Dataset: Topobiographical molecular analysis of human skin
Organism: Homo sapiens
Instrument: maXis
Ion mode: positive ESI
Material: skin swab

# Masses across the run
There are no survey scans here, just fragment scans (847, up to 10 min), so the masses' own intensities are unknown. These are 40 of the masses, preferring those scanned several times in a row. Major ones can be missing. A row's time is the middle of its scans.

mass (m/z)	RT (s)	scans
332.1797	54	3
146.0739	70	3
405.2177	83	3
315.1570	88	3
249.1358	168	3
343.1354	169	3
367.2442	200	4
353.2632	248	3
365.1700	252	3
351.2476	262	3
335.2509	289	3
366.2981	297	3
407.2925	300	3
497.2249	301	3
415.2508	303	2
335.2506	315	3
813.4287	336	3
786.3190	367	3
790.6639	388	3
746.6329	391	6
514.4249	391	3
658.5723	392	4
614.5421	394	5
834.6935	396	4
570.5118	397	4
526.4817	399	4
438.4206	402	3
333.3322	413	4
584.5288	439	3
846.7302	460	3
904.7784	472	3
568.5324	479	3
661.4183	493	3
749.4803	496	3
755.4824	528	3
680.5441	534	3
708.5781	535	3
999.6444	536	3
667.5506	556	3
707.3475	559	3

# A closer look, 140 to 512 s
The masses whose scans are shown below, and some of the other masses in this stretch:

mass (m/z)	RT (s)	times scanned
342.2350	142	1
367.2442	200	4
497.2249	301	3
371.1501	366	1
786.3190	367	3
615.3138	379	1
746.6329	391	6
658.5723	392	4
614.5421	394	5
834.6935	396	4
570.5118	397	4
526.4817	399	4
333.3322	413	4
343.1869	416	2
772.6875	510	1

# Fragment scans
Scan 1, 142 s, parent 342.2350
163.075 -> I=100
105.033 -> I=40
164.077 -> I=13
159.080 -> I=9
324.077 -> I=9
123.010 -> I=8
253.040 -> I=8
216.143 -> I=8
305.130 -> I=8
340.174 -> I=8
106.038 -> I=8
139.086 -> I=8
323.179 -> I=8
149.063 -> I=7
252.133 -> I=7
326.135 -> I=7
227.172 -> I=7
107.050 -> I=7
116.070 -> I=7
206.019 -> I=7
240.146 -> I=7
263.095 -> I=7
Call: Tentative composition C17H32N3O4+. This scan alone may not settle the call.
Possible structures for C17H31N3O4 [M+H]+ (probability): diprotin A, CCC(C)C(N)C(=O)N1CCCC1C(=O)NC(C(=O)O)C(C)CC, p=22%; CCC(C)C(N)C(=O)N1CCC(C(=O)NC(C(=O)O)C(C)C)CC1, p=4%; none of these, p=74%
Peak formulas, by exact mass: m/z 227.172 C12H23N2O2+ (C5H9NO2 lost); m/z 163.075 C10H11O2+; m/z 159.080 C11H11O+; m/z 139.086 C7H11N2O+; m/z 116.070 C5H10NO2+; m/z 107.050 C7H7O+; m/z 105.033 C7H5O+

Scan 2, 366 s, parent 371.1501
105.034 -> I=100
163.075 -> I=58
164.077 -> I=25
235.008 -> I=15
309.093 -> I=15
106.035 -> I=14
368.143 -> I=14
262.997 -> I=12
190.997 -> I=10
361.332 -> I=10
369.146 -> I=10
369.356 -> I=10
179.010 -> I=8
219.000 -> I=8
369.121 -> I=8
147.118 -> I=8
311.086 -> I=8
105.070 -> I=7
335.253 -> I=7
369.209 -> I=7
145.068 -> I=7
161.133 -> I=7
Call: The ion is C21H23O6+.
Peak formulas, by exact mass: m/z 163.075 C10H11O2+; m/z 161.133 C12H17+; m/z 147.118 C11H15+; m/z 105.070 C8H9+; m/z 105.034 C7H5O+

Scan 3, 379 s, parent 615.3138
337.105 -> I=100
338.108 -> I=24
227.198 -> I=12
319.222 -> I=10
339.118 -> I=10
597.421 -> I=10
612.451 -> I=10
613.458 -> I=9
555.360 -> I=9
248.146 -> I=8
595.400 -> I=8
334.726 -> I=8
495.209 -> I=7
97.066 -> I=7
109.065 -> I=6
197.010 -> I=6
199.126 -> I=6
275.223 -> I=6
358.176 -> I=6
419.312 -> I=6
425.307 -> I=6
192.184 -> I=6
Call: Tentative composition C32H48NaO10+.
Peak formulas, by exact mass: m/z 339.118 C18H20NaO5+; m/z 275.223 C15H31O4+; m/z 227.198 C14H27O2+; m/z 109.065 C7H9O+; m/z 97.066 C6H9O+

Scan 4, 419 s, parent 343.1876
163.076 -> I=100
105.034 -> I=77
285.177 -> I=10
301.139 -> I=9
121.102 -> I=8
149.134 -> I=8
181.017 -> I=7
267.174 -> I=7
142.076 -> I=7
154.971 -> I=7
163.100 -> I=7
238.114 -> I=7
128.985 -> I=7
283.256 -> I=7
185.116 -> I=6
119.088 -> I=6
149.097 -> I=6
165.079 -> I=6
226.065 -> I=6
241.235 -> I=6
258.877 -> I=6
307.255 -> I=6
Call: Tentative composition C14H32O7P+. This spectrum alone may not be enough to confirm it.
Possible structures for C14H31O7P [M+H]+ (probability): bis(2-butoxyethyl) 2-hydroxyethyl phosphate, CCCCOCCOP(=O)(OCCO)OCCOCCCC, p=12%; none of these, p=88%
Peak formulas, by exact mass: m/z 301.139 C11H26O7P+ (C3H6 lost); m/z 185.116 C10H17O3+; m/z 163.076 C10H11O2+; m/z 154.971 C2H4O6P+; m/z 121.102 C9H13+; m/z 105.034 C7H5O+

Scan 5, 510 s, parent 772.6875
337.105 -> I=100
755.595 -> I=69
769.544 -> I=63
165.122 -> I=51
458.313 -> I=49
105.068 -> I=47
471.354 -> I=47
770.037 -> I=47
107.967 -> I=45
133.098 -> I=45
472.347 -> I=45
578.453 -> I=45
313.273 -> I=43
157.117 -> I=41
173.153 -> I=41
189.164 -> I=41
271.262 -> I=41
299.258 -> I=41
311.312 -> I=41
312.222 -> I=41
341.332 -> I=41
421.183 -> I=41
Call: Tentative composition C49H90NO5+.

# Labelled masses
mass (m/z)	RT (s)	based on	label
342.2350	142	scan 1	tentatively C17H32N3O4+
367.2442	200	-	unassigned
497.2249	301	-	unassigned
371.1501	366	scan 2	C21H23O6+
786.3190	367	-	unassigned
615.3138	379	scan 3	tentatively C32H48NaO10+
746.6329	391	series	likely a PEG-type polymer or detergent, one of a series 44.026 Da apart in neutral mass
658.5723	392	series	likely a PEG-type polymer or detergent, one of a series 44.026 Da apart in neutral mass
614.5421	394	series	likely a PEG-type polymer or detergent, one of a series 44.026 Da apart in neutral mass
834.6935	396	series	likely a PEG-type polymer or detergent, one of a series 44.026 Da apart in neutral mass
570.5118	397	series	likely a PEG-type polymer or detergent, one of a series 44.026 Da apart in neutral mass
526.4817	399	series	likely a PEG-type polymer or detergent, one of a series 44.026 Da apart in neutral mass
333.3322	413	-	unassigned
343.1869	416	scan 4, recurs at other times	tentatively C14H32O7P+ (perhaps background, or a peak's tail)
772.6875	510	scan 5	tentatively C49H90NO5+